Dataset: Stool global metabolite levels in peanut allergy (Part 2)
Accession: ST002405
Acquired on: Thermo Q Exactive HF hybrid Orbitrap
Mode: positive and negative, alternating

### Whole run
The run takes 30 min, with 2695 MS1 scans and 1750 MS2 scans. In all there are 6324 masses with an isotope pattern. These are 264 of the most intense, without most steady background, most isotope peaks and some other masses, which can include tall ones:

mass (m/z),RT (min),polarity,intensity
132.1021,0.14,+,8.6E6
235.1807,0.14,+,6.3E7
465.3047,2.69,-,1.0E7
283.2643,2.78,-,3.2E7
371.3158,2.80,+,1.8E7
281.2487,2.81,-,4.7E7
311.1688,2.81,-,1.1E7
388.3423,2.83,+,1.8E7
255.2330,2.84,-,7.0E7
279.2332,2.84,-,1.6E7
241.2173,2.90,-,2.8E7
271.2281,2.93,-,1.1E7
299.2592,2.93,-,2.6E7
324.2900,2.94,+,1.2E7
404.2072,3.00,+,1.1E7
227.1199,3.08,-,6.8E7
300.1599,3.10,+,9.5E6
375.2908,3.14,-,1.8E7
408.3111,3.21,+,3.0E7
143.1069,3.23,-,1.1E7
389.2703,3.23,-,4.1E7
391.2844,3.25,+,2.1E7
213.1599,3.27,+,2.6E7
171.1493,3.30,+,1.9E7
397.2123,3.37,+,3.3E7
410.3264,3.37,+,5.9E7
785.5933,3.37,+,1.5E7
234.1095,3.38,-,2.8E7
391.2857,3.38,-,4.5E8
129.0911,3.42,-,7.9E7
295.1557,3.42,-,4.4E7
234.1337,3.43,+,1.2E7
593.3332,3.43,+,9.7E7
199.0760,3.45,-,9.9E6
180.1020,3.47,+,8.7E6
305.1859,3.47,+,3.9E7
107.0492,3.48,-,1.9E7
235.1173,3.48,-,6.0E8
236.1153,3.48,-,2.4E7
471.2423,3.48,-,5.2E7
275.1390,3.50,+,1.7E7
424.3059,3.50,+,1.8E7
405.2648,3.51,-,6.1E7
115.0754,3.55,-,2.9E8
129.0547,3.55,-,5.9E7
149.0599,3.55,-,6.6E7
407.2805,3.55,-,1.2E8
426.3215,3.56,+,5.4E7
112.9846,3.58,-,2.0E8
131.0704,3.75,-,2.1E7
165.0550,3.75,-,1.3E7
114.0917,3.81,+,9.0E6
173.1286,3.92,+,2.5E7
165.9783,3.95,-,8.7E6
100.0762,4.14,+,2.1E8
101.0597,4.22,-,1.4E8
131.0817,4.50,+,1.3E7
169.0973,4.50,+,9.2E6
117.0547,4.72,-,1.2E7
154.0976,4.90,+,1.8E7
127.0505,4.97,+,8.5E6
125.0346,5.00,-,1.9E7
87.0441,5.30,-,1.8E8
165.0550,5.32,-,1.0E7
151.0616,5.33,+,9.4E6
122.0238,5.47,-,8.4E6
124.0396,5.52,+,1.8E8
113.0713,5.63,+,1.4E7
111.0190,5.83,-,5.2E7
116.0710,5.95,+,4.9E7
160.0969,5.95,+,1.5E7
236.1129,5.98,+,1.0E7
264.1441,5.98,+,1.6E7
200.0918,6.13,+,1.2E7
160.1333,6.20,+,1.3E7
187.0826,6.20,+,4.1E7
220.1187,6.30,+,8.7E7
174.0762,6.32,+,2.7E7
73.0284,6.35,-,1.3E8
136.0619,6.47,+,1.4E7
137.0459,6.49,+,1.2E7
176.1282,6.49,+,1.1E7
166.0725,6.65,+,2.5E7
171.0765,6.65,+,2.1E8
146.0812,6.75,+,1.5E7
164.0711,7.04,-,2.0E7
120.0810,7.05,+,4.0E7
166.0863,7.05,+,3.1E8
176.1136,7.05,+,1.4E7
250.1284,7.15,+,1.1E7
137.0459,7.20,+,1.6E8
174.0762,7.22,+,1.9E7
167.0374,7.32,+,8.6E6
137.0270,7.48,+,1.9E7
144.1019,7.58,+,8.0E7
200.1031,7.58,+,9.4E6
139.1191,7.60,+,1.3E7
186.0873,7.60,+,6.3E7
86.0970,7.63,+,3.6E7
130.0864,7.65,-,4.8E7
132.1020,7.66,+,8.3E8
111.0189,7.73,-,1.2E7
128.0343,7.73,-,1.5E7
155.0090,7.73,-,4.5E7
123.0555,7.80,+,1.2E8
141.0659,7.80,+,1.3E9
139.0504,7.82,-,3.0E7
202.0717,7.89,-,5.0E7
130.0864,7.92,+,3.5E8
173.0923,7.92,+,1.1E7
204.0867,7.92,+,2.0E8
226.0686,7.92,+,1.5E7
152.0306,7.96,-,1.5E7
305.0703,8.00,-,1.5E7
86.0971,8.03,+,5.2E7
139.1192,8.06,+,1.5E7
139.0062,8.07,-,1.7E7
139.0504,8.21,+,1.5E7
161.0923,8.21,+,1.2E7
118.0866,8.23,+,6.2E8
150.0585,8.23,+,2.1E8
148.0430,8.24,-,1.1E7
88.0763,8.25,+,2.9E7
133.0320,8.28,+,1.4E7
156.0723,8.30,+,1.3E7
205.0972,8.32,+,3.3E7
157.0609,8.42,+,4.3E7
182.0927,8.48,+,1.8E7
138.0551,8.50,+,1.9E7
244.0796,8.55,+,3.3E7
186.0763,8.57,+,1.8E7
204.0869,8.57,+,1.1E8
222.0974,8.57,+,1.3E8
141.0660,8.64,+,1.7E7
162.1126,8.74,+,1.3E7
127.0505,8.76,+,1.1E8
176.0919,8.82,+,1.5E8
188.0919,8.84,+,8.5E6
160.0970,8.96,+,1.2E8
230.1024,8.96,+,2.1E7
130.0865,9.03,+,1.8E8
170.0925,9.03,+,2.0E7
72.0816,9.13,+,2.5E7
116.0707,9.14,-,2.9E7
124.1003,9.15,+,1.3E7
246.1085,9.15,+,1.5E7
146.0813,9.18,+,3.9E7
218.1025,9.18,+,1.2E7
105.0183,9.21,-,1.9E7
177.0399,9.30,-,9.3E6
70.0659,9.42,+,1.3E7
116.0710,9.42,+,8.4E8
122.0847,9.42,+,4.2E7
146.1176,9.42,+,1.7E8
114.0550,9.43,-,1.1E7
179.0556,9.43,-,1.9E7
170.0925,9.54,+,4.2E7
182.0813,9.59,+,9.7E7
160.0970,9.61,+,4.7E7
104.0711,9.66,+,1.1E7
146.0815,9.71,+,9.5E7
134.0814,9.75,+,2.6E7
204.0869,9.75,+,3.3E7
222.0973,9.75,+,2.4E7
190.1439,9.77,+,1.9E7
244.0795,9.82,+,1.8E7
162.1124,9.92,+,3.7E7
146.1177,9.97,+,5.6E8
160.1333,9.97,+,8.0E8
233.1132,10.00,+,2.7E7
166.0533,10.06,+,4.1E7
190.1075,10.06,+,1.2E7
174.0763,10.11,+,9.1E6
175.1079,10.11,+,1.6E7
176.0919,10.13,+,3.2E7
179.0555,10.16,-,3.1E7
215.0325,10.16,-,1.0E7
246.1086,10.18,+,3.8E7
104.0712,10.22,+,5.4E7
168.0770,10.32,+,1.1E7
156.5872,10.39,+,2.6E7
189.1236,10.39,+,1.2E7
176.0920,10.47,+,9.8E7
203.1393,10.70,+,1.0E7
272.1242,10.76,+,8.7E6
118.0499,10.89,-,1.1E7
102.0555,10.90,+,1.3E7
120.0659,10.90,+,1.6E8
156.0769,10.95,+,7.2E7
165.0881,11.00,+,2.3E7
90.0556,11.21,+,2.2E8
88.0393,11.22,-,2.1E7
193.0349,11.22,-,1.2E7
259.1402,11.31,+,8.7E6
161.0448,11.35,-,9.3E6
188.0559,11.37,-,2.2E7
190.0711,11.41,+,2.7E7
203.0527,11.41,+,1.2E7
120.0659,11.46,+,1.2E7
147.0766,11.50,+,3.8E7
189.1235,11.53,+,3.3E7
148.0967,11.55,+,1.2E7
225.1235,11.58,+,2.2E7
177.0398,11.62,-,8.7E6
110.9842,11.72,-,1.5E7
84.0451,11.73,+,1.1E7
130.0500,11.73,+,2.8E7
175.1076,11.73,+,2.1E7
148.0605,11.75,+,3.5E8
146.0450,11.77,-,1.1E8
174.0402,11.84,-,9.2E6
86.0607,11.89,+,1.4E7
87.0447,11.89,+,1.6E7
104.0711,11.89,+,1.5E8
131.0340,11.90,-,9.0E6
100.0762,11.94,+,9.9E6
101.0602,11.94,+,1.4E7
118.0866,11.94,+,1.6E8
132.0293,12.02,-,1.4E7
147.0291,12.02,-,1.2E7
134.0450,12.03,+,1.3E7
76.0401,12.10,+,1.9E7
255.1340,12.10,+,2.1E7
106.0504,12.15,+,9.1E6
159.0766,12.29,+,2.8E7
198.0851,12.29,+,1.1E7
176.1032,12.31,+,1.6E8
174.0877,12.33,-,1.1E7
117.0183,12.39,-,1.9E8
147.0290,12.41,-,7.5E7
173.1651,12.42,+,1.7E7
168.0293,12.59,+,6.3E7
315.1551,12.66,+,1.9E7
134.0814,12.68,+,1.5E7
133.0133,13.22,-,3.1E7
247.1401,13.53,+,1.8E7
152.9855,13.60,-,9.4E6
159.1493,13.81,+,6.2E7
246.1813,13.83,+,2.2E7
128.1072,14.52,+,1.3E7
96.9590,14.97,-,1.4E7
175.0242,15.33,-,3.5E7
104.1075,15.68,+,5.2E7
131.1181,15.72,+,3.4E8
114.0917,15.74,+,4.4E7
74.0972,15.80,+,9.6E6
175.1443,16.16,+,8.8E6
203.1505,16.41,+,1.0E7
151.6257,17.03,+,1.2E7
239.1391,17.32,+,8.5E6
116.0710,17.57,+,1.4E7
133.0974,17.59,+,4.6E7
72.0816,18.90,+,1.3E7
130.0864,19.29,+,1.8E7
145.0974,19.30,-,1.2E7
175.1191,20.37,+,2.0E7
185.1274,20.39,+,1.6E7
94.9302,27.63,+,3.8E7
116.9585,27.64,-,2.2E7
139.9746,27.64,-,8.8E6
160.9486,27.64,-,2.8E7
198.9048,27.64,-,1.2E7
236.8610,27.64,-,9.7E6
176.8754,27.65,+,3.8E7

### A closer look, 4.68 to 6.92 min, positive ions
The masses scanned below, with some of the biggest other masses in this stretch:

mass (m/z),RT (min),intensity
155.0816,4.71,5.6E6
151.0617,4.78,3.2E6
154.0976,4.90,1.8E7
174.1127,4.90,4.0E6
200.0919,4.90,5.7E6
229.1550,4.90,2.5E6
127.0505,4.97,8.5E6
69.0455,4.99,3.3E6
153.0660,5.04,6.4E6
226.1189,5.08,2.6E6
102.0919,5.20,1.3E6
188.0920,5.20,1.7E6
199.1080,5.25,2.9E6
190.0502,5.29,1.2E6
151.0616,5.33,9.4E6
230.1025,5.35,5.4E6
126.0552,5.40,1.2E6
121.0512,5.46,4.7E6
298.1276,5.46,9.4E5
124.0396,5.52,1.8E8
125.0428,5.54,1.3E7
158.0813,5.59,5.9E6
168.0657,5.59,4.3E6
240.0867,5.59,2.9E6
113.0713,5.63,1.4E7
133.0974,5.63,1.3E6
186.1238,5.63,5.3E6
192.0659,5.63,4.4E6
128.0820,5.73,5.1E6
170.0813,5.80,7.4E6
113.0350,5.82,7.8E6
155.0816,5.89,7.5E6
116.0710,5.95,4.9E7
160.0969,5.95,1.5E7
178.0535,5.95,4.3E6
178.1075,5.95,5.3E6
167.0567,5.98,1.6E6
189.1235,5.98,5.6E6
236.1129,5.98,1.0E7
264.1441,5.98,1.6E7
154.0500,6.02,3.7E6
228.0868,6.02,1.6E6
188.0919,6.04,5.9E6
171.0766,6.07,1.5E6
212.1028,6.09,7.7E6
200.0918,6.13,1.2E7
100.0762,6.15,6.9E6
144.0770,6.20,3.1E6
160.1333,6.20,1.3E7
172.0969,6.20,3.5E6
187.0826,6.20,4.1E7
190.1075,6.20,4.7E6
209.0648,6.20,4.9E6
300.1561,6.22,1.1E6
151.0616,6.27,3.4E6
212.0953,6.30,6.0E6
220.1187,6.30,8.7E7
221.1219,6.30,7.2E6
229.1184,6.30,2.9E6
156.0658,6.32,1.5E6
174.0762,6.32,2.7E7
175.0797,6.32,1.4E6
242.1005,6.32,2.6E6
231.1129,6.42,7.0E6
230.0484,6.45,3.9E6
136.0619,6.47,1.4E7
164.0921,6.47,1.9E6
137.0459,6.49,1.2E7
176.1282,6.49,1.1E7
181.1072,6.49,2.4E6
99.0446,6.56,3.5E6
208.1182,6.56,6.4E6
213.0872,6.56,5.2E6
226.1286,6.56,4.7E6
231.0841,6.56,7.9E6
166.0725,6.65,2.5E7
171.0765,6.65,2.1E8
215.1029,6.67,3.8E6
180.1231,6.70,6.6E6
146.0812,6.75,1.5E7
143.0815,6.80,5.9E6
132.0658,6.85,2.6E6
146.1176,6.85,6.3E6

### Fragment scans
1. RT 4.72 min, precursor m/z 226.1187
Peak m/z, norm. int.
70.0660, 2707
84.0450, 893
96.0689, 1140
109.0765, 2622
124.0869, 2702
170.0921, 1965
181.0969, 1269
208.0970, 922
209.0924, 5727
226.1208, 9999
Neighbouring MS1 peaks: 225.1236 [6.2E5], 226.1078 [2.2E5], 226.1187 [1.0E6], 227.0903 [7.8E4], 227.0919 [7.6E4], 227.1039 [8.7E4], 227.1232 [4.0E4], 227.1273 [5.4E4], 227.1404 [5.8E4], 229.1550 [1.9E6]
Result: Precursor loses NH3 to 209.0924, CH3NO to 181.0969. Fragments with one fitting formula: 170.0921 C7H12N3O2+, 124.0869 C6H10N3+, 109.0765 C6H9N2+, 84.0450 C4H6NO+. Formula: undetermined. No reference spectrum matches.

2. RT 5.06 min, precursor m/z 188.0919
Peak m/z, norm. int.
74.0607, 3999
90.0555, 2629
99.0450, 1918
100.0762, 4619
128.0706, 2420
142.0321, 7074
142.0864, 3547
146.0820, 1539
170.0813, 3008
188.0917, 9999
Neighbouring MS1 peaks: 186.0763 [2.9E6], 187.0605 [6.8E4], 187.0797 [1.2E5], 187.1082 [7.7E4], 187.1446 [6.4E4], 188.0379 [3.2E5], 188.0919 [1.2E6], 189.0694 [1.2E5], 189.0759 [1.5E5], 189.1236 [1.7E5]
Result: Composition C8H14NO4+; not identified further. (p = 1.00). Class: Carboxylic acids and derivatives.
Peak formulas, by exact mass: 74.0607 C3H8NO+; 90.0555 C3H8NO2+ (C5H6O2 lost); 99.0450 C5H7O2+ (C3H7NO2 lost); 100.0762 C5H10NO+ (C3H4O3 lost); 128.0706 C6H10NO2+ (C2H4O2 lost); 142.0864 C7H12NO2+ (CH2O2 lost); 146.0820 C6H12NO3+ (C2H2O lost); 170.0813 C8H12NO3+ (H2O lost); 188.0917 C8H14NO4+ precursor

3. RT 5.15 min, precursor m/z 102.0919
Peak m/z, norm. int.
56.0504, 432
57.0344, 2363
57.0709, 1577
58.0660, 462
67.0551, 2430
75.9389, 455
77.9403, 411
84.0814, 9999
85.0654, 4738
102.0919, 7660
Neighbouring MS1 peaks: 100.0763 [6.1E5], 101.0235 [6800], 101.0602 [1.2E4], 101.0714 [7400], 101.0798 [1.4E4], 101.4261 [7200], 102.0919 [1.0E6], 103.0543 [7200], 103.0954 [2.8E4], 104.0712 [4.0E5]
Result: Composition C5H12NO+; not identified further. (p = 1.00).
Peak formulas, by exact mass: 56.0504 C3H6N+ (C2H6O lost); 57.0344 C3H5O+ (C2H7N lost); 57.0709 C4H9+ (CH3NO lost); 58.0660 C3H8N+ (C2H4O lost); 67.0551 C5H7+ (H2O + NH3 lost); 84.0814 C5H10N+ (H2O lost); 85.0654 C5H9O+ (NH3 lost); 102.0919 C5H12NO+ precursor

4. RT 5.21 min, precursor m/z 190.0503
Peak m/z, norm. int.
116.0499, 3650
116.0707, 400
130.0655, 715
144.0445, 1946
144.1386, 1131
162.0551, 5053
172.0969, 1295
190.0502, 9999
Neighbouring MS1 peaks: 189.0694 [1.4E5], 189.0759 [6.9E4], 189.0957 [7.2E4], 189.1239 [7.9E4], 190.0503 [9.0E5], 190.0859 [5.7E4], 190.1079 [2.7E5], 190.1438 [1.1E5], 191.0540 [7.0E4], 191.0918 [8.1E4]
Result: Likely formula C10H7NO3 ([M+H]+, ion C10H8NO3+). (p = 0.91).
Ranked candidates for C10H7NO3 [M+H]+: Kynurenic acid, O=C(O)c1cc(=O)c2ccccc2[nH]1 36%; 8-hydroxy-2-quinolinecarboxylic acid, O=C(O)c1ccc2cccc(O)c2n1 5%; other 59%
Peak formulas, by exact mass: 116.0499 C8H6N+ (C2H2O3 lost); 144.0445 C9H6NO+ (CH2O2 lost); 162.0551 C9H8NO2+ (CO lost); 190.0502 C10H8NO3+ precursor

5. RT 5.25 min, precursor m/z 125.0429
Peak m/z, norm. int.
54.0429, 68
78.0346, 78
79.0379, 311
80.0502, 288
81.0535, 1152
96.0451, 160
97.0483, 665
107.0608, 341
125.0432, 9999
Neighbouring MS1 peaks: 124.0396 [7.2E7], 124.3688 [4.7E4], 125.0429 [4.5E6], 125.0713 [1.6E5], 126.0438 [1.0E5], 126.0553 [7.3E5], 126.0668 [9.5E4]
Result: Composition C6H6NO2+; not identified further. What was isolated is the M+1 isotope of that ion.

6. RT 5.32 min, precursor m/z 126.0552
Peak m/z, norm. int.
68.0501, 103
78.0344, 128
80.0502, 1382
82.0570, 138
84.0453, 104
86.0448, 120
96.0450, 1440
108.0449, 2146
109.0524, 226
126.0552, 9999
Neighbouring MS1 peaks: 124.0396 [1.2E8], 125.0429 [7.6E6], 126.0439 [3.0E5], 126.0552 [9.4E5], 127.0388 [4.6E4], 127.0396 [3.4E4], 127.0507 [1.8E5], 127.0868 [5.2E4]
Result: Composition C6H8NO2+; not identified further. (p = 0.99).
Peak formulas, by exact mass: 68.0501 C4H6N+ (C2H2O2 lost); 78.0344 C5H4N+ (CH4O2 lost); 80.0502 C5H6N+ (CH2O2 lost); 84.0453 C4H6NO+ (C2H2O lost); 96.0450 C5H6NO+ (CH2O lost); 108.0449 C6H6NO+ (H2O lost); 109.0524 C6H7NO+•; 126.0552 C6H8NO2+ precursor

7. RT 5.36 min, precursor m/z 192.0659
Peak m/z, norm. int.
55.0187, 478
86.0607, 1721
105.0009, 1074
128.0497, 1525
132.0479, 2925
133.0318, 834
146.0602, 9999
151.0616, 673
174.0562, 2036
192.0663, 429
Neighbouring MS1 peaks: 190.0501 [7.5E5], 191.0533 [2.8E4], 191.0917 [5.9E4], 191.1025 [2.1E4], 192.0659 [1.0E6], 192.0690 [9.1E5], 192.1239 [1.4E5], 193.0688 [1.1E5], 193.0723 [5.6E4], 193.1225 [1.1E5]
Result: Likely formula C10H9NO3 ([M+H]+, ion C10H10NO3+). (p = 0.95).
Ranked candidates for C10H9NO3 [M+H]+: (2-oxo-2,3-dihydro-1H-indol-3-yl)acetic acid, O=C(O)CC1C(O)=Nc2ccccc21 25%; 5-hydroxyindole-3-acetic acid, O=C(O)Cc1c[nH]c2ccc(O)cc12 4%; other 71%
Peak formulas, by exact mass: 55.0187 C3H3O+; 128.0497 C9H6N+ (CH2O2 + H2O lost); 146.0602 C9H8NO+ (CH2O2 lost); 174.0562 C10H8NO2+ (H2O lost); 192.0663 C10H10NO3+ precursor

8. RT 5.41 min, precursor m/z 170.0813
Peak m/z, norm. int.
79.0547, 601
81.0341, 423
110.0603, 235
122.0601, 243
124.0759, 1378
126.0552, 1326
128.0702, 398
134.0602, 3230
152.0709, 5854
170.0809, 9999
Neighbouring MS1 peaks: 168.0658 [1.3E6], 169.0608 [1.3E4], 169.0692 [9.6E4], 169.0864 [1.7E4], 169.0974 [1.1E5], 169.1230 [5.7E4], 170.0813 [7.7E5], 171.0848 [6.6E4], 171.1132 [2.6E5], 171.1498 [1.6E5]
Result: Likely formula C8H11NO3 ([M+H]+, ion C8H12NO3+). This scan alone may not settle the call. (p = 0.91).
Ranked candidates for C8H11NO3 [M+H]+: pyridoxine, Cc1ncc(CO)c(CO)c1O 32%; 1-[3,4-bis(hydroxymethyl)-1H-pyrrol-2-yl]ethanone, CC(=O)c1[nH]cc(CO)c1CO 4%; other 64%
Peak formulas, by exact mass: 79.0547 C6H7+ (C2H5NO3 lost); 81.0341 C5H5O+ (C3H7NO2 lost); 110.0603 C6H8NO+ (C2H4O2 lost); 122.0601 C7H8NO+ (CH4O2 lost); 124.0759 C7H10NO+ (CH2O2 lost); 126.0552 C6H8NO2+ (C2H4O lost); 128.0702 C6H10NO2+ (C2H2O lost); 134.0602 C8H8NO+ (2 H2O lost); 152.0709 C8H10NO2+ (H2O lost); 170.0809 C8H12NO3+ precursor

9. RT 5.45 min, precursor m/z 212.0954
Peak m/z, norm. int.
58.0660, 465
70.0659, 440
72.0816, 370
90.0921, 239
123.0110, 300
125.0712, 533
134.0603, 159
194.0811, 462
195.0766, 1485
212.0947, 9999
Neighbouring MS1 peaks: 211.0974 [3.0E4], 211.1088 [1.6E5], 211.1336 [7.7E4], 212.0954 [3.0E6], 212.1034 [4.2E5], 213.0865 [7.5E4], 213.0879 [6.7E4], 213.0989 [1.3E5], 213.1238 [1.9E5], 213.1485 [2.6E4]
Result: Ion formula probably C7H18NO4S+. This spectrum alone may not be enough to confirm it.

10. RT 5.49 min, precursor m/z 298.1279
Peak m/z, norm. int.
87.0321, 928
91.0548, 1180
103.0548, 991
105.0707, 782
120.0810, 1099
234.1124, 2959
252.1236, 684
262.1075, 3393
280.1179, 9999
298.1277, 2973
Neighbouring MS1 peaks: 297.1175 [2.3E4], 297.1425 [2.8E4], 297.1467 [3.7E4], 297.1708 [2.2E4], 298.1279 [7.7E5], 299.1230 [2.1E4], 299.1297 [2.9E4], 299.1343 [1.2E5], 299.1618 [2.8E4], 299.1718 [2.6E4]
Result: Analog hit: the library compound | O=CC(NC(Cc1ccccc1)C(=O)O)C(O)C(O)C(O)CO | [M+H]+ | delta -30.0106 | -CH2O. Formula C14H19NO6, [M+H]+. Treat the relationship as a lead only.
Peak formulas, by exact mass: 91.0548 C7H7+; 103.0548 C8H7+; 105.0707 C8H9+; 120.0810 C8H10N+; 234.1124 C13H16NO3+ (CH2O2 + H2O lost); 252.1236 C13H18NO4+ (CH2O2 lost); 262.1075 C14H16NO4+ (2 H2O lost); 280.1179 C14H18NO5+ (H2O lost); 298.1277 C14H20NO6+ precursor

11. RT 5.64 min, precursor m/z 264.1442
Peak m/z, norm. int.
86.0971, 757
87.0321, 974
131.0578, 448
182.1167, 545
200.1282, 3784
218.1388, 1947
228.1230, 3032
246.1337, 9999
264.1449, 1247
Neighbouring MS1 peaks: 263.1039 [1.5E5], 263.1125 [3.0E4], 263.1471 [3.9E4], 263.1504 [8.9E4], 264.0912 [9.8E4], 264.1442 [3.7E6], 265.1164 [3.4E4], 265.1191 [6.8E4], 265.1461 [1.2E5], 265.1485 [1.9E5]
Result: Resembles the [M+H]+ spectrum of a known compound (CC(C)CC(NC(C=O)C(O)C(O)C(O)CO)C(=O)O, m/z 294.1547); the precursor differs by -CH2O. Ion C11H22NO6+, neutral C11H21NO6. The scaffold is a hypothesis.
Peak formulas, by exact mass: 86.0971 C5H12N+; 200.1282 C10H18NO3+ (CH2O2 + H2O lost); 218.1388 C10H20NO4+ (CH2O2 lost); 228.1230 C11H18NO4+ (2 H2O lost); 246.1337 C11H20NO5+ (H2O lost); 264.1449 C11H22NO6+ precursor

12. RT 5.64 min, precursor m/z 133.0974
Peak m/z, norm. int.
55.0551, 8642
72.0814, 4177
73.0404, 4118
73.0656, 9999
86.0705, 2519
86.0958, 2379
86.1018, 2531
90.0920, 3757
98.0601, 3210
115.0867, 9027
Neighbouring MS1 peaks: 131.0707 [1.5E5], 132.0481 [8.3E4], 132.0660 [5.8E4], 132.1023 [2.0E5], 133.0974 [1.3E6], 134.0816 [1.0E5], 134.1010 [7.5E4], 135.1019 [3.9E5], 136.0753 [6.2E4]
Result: Likely formula C5H12N2O2 ([M+H]+, ion C5H13N2O2+). (p = 0.95). Class: Carboximidic acids and derivatives.
Ranked candidates for C5H12N2O2 [M+H]+: 4-hydroxybutylurea, NC(=O)NCCCCO (in silico) 19%; other 81%
Peak formulas, by exact mass: 55.0551 C4H7+ (CH6N2O2 lost); 72.0814 C4H10N+ (CH3NO2 lost); 73.0404 C2H5N2O+ (C3H8O lost); 73.0656 C4H9O+ (CH4N2O lost); 90.0920 C4H12NO+ (HNCO lost); 98.0601 C5H8NO+ (H2O + NH3 lost); 115.0867 C5H11N2O+ (H2O lost)

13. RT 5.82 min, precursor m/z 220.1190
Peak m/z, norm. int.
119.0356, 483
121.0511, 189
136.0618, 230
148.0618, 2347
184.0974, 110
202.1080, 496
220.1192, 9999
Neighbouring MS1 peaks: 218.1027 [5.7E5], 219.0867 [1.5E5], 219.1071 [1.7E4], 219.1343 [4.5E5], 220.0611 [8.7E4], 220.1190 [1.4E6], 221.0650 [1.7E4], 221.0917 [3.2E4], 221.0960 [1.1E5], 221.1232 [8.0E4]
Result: [M+H]+ of C10H13N5O; a weak lead is 3-ethyl-1-(7H-purin-6-yl)azetidin-3-ol, CCC1(O)CN(c2ncnc3nc[nH]c23)C1 or something close to it. (p = 0.51). Class: Imidazopyrimidines.
Peak formulas, by exact mass: 119.0356 C5H3N4+; 121.0511 C5H5N4+ (C5H9NO lost); 136.0618 C5H6N5+ (C5H8O lost); 148.0618 C6H6N5+ (C4H8O lost); 220.1192 C10H14N5O+ precursor

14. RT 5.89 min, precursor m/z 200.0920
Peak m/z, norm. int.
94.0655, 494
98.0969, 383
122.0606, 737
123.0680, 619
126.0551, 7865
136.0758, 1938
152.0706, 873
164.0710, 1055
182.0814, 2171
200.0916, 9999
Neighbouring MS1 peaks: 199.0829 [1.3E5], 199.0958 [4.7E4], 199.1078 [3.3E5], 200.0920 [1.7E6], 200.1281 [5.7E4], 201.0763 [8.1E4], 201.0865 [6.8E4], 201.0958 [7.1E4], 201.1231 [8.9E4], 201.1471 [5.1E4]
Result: Likely formula C9H13NO4 ([M+H]+, ion C9H14NO4+). (p = 0.84).
Ranked candidates for C9H13NO4 [M+H]+: Cc1ncc(CO)c(C(O)CO)c1O (in silico) 15%; 1-(3-hydroxy-6-methyl-2-pyridinyl)propane-1,2,3-triol, Cc1ccc(O)c(C(O)C(O)CO)n1 5%; CC(=O)C1=CC(=O)CC(O)C(CO)N1 4%; other 76%
Peak formulas, by exact mass: 94.0655 C6H8N+; 98.0969 C6H12N+; 122.0606 C7H8NO+ (C2H6O3 lost); 126.0551 C6H8NO2+ (C3H6O2 lost); 136.0758 C8H10NO+ (CH2O2 + H2O lost); 152.0706 C8H10NO2+ (CH4O2 lost); 164.0710 C9H10NO2+ (2 H2O lost); 182.0814 C9H12NO3+ (H2O lost); 200.0916 C9H14NO4+ precursor

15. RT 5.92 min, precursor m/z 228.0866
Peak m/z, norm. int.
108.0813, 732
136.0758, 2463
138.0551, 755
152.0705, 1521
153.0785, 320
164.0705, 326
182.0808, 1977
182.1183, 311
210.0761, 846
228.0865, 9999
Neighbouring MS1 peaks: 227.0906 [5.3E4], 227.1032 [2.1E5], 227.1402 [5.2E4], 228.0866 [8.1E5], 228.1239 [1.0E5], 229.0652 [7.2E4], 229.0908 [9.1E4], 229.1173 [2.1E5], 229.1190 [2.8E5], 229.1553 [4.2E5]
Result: Likely formula C10H13NO5 ([M+H]+, ion C10H14NO5+). (p = 0.94).
Peak formulas, by exact mass: 108.0813 C7H10N+; 136.0758 C8H10NO+ (C2H4O4 lost); 138.0551 C7H8NO2+ (C3H6O3 lost); 152.0705 C8H10NO2+ (C2H4O3 lost); 153.0785 C8H11NO2+•; 164.0705 C9H10NO2+ (CH2O2 + H2O lost); 182.0808 C9H12NO3+ (CH2O2 lost); 210.0761 C10H12NO4+ (H2O lost); 228.0865 C10H14NO5+ precursor

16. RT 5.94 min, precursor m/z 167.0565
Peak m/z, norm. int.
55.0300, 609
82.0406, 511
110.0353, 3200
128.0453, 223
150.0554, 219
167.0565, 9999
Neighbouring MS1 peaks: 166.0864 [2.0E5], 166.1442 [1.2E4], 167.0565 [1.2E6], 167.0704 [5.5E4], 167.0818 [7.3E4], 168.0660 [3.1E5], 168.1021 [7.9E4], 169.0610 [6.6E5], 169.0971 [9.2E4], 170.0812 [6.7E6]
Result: Tentatively 1-Methylxanthine, Cn1c(=O)[nH]c2nc[nH]c2c1=O (C6H6N4O2, [M+H]+). (p = 0.65). Class: Imidazopyrimidines.
Ranked candidates for C6H6N4O2 [M+H]+: 1-Methylxanthine, Cn1c(=O)[nH]c2nc[nH]c2c1=O 65%; other 35%
Peak formulas, by exact mass: 55.0300 C2H3N2+; 82.0406 C3H4N3+ (C3H3NO2 lost); 110.0353 C4H4N3O+ (C2H3NO lost); 128.0453 C4H6N3O2+ (C2HN lost); 167.0565 C6H7N4O2+ precursor

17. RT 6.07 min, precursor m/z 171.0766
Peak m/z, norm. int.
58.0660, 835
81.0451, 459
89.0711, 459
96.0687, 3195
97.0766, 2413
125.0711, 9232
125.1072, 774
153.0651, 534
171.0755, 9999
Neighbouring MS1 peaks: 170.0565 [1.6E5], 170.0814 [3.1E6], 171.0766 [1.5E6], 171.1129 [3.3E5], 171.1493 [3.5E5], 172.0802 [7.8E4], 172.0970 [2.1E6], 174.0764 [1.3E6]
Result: Tentatively 1-methyl-5-imidazolelactic acid, Cn1cncc1CC(O)C(=O)O (C7H10N2O3, [M+H]+). (p = 0.54). Class: Azoles.
Ranked candidates for C7H10N2O3 [M+H]+: 1-methyl-5-imidazolelactic acid, Cn1cncc1CC(O)C(=O)O 54%; 2-hydroxy-3-(1-methylimidazol-4-yl)propanoic acid, Cn1cnc(CC(O)C(=O)O)c1 7%; other 39%
Peak formulas, by exact mass: 58.0660 C3H8N+; 81.0451 C4H5N2+ (C3H6O3 lost); 89.0711 C3H9N2O+ (C4H2O2 lost); 97.0766 C5H9N2+ (C2H2O3 lost); 125.0711 C6H9N2O+ (CH2O2 lost); 171.0755 C7H11N2O3+ precursor

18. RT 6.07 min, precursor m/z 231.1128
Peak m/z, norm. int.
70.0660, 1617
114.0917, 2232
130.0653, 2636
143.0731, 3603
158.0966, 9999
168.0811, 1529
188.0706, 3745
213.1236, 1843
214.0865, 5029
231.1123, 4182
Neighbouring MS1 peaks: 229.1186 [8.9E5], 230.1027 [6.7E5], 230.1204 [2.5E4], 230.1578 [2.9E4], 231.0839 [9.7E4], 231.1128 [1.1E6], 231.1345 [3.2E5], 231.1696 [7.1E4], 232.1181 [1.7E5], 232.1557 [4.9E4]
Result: Level 3: C13H14N2O2 | [M+H]+ | Tetrahydroharman-3-carboxylic acid or isomer | CC1NC(C(=O)O)Cc2c1[nH]c1ccccc21. Class: Alkaloids and derivatives > Harmala alkaloids.
Peak formulas, by exact mass: 130.0653 C9H8N+; 143.0731 C10H9N+•; 158.0966 C11H12N+ (C2H3NO2 lost); 168.0811 C12H10N+ (CH5NO2 lost); 188.0706 C11H10NO2+ (C2H5N lost); 214.0865 C13H12NO2+ (NH3 lost); 231.1123 C13H15N2O2+ precursor

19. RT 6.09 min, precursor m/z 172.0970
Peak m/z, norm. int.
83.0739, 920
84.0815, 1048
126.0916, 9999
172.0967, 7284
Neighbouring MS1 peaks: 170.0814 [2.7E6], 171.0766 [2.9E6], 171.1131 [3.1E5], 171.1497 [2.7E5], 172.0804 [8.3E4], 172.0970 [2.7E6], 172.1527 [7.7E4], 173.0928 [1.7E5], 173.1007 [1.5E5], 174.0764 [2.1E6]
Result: Likely formula C8H13NO3 ([M+H]+, ion C8H14NO3+). (p = 0.97).
Peak formulas, by exact mass: 84.0815 C5H10N+ (C3H4O3 lost); 126.0916 C7H12NO+ (CH2O2 lost); 172.0967 C8H14NO3+ precursor

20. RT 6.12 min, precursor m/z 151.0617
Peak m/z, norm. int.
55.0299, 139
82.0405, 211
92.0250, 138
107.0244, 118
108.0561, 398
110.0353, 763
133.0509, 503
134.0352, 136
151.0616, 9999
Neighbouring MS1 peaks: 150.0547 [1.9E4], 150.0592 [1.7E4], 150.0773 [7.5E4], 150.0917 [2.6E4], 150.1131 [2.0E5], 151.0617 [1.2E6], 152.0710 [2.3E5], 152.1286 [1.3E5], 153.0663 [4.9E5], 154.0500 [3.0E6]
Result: Level 3: related to the [M+H]+ ion of Hypoxanthine, O=c1[nH]cnc2[nH]cnc12, with +CH2 (+14.0157 Da). So [M+H]+ of C6H6N4O. Most simply one more CH2 (methylated form or homolog), position undetermined.
Peak formulas, by exact mass: 55.0299 C2H3N2+ (C4H4N2O lost); 82.0405 C3H4N3+ (C3H3NO lost); 92.0250 C4H2N3+ (C2H5NO lost); 107.0244 C5H3N2O+ (CH4N2 lost); 108.0561 C5H6N3+ (HNCO lost); 110.0353 C4H4N3O+ (C2H3N lost); 133.0509 C6H5N4+ (H2O lost); 134.0352 C6H4N3O+ (NH3 lost); 151.0616 C6H7N4O+ precursor

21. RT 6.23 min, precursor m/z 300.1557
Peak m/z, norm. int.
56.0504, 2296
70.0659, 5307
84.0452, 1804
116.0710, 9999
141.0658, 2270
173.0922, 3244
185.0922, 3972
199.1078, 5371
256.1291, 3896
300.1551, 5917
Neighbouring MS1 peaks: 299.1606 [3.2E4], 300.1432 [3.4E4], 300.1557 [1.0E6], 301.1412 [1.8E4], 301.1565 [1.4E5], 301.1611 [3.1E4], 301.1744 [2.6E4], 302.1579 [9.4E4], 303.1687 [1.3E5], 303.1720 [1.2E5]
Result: Likely formula C13H21N3O5 ([M+H]+, ion C13H22N3O5+). (p = 0.86).
Ranked candidates: Thr-Thr-Pro, CC(O)C(N)C(=O)NC(C(=O)N1CCCC1C(=O)O)C(C)O as [M+H-H2O]+ 15%; CC=C(N)C(=O)NC(C(=O)N1CCCC1C(=O)O)C(C)O as [M+H]+ (in silico) 4%; other 81%
Peak formulas, by exact mass: 56.0504 C3H6N+; 70.0659 C4H8N+; 84.0452 C4H6NO+; 116.0710 C5H10NO2+; 141.0658 C6H9N2O2+; 173.0922 C7H13N2O3+; 185.0922 C8H13N2O3+; 199.1078 C9H15N2O3+; 256.1291 C11H18N3O4+ (C2H4O lost); 300.1551 C13H22N3O5+ precursor

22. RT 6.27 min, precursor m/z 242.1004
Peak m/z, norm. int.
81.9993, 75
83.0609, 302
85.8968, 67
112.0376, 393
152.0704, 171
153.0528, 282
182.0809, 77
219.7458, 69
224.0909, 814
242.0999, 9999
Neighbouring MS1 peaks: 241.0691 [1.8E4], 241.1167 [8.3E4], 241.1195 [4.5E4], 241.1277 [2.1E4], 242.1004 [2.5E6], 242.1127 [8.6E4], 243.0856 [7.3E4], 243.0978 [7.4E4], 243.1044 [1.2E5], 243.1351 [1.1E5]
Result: This mass peaks at the same time as that of scan 13, and the two masses fit one molecule, C10H13N5O, as [M+H]+ there and [M+Na]+ here. From this scan alone: Likely formula C9H17NO5 ([M+Na]+, ion C9H17NNaO5+).

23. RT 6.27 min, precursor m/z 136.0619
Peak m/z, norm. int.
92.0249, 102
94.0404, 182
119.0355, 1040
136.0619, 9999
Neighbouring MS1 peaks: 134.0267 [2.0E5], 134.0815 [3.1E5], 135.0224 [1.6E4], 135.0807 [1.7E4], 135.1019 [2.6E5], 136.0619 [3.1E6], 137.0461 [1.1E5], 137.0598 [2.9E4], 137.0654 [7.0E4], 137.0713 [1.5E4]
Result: Composition C5H6N5+; not identified further. (p = 1.00).
Peak formulas, by exact mass: 92.0249 C4H2N3+ (CH4N2 lost); 94.0404 C4H4N3+ (CH2N2 lost); 119.0355 C5H3N4+ (NH3 lost); 136.0619 C5H6N5+ precursor

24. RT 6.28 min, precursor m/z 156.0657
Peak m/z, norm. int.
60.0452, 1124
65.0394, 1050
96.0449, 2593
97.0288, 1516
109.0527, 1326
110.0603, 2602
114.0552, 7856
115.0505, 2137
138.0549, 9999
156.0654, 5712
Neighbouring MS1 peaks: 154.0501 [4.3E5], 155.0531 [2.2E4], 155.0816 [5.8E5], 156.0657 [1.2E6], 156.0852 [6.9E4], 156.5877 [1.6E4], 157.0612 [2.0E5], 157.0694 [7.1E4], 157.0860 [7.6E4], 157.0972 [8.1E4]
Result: Composition C7H10NO3+; not identified further. (p = 1.00).
Peak formulas, by exact mass: 60.0452 C2H6NO+ (C5H4O2 lost); 65.0394 C5H5+ (C2H5NO3 lost); 96.0449 C5H6NO+ (C2H4O2 lost); 97.0288 C5H5O2+ (C2H5NO lost); 109.0527 C6H7NO+•; 110.0603 C6H8NO+ (CH2O2 lost); 114.0552 C5H8NO2+ (C2H2O lost); 138.0549 C7H8NO2+ (H2O lost); 156.0654 C7H10NO3+ precursor

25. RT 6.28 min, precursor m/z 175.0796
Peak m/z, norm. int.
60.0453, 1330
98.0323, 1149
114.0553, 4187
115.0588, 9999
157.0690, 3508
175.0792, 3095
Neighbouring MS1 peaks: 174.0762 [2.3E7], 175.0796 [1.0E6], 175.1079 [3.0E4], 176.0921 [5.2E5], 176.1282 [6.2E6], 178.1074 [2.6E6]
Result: Composition C7H12NO4+; not identified further. What was isolated is the M+1 isotope of that ion.

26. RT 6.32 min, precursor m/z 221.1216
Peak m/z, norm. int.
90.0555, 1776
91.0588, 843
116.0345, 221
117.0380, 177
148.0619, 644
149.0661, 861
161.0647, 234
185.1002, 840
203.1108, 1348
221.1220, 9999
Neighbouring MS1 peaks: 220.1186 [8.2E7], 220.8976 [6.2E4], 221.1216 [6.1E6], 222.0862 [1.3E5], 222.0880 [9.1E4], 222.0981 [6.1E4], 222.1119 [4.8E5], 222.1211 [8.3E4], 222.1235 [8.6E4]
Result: Composition C9H18NO5+; not identified further. What was isolated is the M+1 isotope of that ion.

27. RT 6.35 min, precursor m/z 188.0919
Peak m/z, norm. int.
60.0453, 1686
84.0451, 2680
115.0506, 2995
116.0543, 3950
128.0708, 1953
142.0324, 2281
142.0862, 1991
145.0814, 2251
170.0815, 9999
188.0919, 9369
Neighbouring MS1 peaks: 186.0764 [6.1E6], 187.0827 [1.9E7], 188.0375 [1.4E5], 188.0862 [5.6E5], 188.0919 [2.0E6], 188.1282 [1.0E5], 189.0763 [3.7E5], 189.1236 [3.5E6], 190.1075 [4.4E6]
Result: Composition C8H14NO4+; not identified further. (p = 0.97).
Peak formulas, by exact mass: 60.0453 C2H6NO+; 84.0451 C4H6NO+; 128.0708 C6H10NO2+ (C2H4O2 lost); 142.0862 C7H12NO2+ (CH2O2 lost); 170.0815 C8H12NO3+ (H2O lost); 188.0919 C8H14NO4+ precursor

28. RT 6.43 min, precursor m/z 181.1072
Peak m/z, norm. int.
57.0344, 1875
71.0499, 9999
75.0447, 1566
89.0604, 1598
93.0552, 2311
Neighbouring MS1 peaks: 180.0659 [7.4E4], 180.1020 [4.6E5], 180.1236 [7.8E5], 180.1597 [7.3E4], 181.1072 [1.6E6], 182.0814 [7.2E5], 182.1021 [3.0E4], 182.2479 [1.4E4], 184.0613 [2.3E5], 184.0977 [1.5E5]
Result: Ion formula probably C7H17O5+. (p = 0.86).
Peak formulas, by exact mass: 57.0344 C3H5O+; 71.0499 C4H7O+; 75.0447 C3H7O2+; 89.0604 C4H9O2+ (C3H8O3 lost); 93.0552 C3H9O3+ (C4H8O2 lost)

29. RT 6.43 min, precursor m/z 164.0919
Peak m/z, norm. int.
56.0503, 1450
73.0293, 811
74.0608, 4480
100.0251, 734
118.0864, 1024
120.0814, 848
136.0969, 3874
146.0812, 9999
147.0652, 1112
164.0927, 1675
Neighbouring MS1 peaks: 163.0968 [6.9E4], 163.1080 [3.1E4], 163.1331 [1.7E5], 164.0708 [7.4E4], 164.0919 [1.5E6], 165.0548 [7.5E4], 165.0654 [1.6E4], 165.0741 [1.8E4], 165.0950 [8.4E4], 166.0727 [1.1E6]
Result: Likely formula C6H13NO4 ([M+H]+, ion C6H14NO4+). (p = 0.97).
Ranked candidates for C6H13NO4 [M+H]+: N-(2,3-dihydroxypropyl)-N-(2-hydroxyethyl)formamide, O=CN(CCO)CC(O)CO 28%; other 72%
Peak formulas, by exact mass: 56.0503 C3H6N+; 73.0293 C3H5O2+ (C3H9NO2 lost); 74.0608 C3H8NO+ (C3H6O3 lost); 118.0864 C5H12NO2+ (CH2O2 lost); 136.0969 C5H14NO3+ (CO lost); 146.0812 C6H12NO3+ (H2O lost); 147.0652 C6H11O4+ (NH3 lost); 164.0927 C6H14NO4+ precursor

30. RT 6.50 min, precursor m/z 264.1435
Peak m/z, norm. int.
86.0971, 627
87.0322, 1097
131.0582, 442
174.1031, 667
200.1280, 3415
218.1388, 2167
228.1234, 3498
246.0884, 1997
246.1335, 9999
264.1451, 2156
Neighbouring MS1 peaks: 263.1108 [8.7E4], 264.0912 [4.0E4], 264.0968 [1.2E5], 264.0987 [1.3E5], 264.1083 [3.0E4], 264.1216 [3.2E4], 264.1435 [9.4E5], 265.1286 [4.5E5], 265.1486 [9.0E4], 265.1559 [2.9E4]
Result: Likely formula C11H21NO6 ([M+H]+, ion C11H22NO6+). (p = 0.95). Class: Carboxylic acids and derivatives.
Ranked candidates for C11H21NO6 [M+H]+: CC(C)CC(NCC(=O)C(O)C(O)CO)C(=O)O 19%; CC(C)CC(NCC1(O)OCC(O)C1O)C(=O)O (in silico) 11%; CCC(C)C(NCC(=O)C(O)C(O)CO)C(=O)O 4%; other 66%
Peak formulas, by exact mass: 86.0971 C5H12N+; 200.1280 C10H18NO3+ (CH2O2 + H2O lost); 218.1388 C10H20NO4+ (CH2O2 lost); 228.1234 C11H18NO4+ (2 H2O lost); 246.1335 C11H20NO5+ (H2O lost); 264.1451 C11H22NO6+ precursor

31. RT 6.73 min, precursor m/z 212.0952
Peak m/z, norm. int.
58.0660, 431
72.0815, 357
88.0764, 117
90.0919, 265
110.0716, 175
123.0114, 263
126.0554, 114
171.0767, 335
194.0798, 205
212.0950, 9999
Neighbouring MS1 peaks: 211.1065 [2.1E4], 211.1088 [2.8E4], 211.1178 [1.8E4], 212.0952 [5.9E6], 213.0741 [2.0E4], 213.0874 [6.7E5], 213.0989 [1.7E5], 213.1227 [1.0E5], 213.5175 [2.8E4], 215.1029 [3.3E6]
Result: Ion formula probably C7H18NO4S+. (p = 0.80). Class: Organic sulfonic acids and derivatives.
Peak formulas, by exact mass: 58.0660 C3H8N+; 72.0815 C4H10N+; 88.0764 C4H10NO+; 90.0919 C4H12NO+; 123.0114 C3H7O3S+ (C4H11NO lost); 126.0554 C6H8NO2+; 212.0950 C7H18NO4S+ precursor

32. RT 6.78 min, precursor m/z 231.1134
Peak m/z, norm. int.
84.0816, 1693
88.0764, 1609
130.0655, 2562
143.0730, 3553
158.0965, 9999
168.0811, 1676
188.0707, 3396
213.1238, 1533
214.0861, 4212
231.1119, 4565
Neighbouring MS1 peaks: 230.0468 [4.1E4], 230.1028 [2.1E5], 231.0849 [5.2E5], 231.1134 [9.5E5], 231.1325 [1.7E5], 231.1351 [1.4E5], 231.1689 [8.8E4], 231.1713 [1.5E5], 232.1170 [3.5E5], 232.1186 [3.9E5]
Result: C13H14N2O2, [M+H]+: Tetrahydroharman-3-carboxylic acid or an isomer (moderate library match). CC1NC(C(=O)O)Cc2c1[nH]c1ccccc21.
Peak formulas, by exact mass: 130.0655 C9H8N+; 143.0730 C10H9N+•; 158.0965 C11H12N+ (C2H3NO2 lost); 168.0811 C12H10N+ (CH5NO2 lost); 188.0707 C11H10NO2+ (C2H5N lost); 214.0861 C13H12NO2+ (NH3 lost); 231.1119 C13H15N2O2+ precursor

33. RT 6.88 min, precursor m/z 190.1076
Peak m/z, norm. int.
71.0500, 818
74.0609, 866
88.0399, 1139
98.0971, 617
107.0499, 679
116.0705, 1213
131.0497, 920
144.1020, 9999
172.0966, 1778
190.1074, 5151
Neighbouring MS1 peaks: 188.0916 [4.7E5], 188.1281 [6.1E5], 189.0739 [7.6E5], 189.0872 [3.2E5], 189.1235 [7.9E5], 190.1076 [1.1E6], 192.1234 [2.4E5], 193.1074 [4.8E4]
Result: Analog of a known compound (CCCCNC(CO)C(=O)O); mass difference +27.9949, +CO. Formula C8H15NO4, [M+H]+. The formula is firmer than the structure.
Peak formulas, by exact mass: 74.0609 C3H8NO+; 88.0399 C3H6NO2+; 98.0971 C6H12N+ (C2H4O4 lost); 144.1020 C7H14NO2+ (CH2O2 lost); 172.0966 C8H14NO3+ (H2O lost); 190.1074 C8H16NO4+ precursor

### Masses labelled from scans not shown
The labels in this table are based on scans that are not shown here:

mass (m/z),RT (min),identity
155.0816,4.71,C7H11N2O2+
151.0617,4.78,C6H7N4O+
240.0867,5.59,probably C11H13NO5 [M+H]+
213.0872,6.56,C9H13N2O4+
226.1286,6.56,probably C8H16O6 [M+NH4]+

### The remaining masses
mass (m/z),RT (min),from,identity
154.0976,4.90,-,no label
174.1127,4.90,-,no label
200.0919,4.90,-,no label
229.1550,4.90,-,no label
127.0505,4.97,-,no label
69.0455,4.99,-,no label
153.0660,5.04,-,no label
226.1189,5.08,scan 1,no label
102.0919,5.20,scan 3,C5H12NO+
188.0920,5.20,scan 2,C8H14NO4+
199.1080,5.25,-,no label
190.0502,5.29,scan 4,probably C10H7NO3 [M+H]+
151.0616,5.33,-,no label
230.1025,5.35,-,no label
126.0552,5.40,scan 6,C6H8NO2+
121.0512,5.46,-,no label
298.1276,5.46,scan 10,probably C14H19NO6 [M+H]+
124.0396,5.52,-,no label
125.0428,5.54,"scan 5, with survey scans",probably an isotope peak of 124.0396
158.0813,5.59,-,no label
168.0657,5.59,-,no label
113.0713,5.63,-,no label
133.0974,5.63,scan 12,probably C5H12N2O2 [M+H]+
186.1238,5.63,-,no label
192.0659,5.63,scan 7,probably C10H9NO3 [M+H]+
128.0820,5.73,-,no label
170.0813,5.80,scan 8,probably C8H11NO3 [M+H]+
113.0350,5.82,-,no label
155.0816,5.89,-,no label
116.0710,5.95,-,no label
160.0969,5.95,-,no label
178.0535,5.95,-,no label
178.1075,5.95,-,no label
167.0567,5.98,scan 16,"tentatively 1-Methylxanthine, C6H6N4O2 [M+H]+"
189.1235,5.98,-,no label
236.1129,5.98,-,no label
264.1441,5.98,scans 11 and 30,probably C11H21NO6 [M+H]+
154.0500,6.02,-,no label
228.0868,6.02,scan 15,probably C10H13NO5 [M+H]+
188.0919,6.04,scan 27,C8H14NO4+
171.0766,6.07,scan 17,"tentatively 1-methyl-5-imidazolelactic acid, C7H10N2O3 [M+H]+"
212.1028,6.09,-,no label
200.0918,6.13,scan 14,probably C9H13NO4 [M+H]+
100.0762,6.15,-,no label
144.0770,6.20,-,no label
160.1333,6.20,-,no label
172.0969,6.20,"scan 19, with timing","C8H14NO3+, probably an in-source fragment of the molecule that gives 190.1075 (C8H15NO4)"
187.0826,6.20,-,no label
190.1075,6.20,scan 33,probably C8H15NO4 [M+H]+
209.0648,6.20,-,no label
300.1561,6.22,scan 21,probably C13H21N3O5 [M+H]+
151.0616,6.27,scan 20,probably C6H6N4O [M+H]+
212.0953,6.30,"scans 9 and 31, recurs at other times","tentatively C7H18NO4S+ (perhaps background, or a peak's tail)"
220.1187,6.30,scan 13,"tentatively 3-ethyl-1-(7H-purin-6-yl)azetidin-3-ol or an isomer, C10H13N5O [M+H]+"
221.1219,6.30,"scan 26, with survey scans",probably an isotope peak of 220.1187
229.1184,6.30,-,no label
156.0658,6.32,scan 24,C7H10NO3+
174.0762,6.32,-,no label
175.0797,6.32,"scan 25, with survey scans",probably an isotope peak of 174.0762
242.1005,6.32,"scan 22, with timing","probably C9H17NO5 [M+Na]+, though it may just be [M+Na]+ of the molecule that gives 220.1187 (tentatively 3-ethyl-1-(7H-purin-6-yl)azetidin-3-ol or an isomer)"
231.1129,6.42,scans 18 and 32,"tentatively Tetrahydroharman-3-carboxylic acid or an isomer, C13H14N2O2 [M+H]+"
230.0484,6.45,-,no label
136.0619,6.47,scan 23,C5H6N5+
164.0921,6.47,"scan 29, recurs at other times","probably C6H13NO4 [M+H]+ (perhaps background, or a peak's tail)"
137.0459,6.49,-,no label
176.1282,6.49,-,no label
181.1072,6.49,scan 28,tentatively C7H17O5+
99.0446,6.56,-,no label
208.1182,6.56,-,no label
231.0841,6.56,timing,probably [M+Na]+ of the molecule that gives 226.1286 (C8H16O6)
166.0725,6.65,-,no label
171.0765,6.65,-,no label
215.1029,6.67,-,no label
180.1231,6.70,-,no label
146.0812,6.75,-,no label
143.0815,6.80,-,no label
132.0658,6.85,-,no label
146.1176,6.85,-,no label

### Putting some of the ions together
- At 6.20 min, 2 masses probably come from one molecule, C8H15NO4: 190.1075 [M+H]+ and 172.0969 fragment.
- At 6.56 min, 2 masses probably come from one molecule, C8H16O6: 226.1286 [M+NH4]+ and 231.0841 [M+Na]+.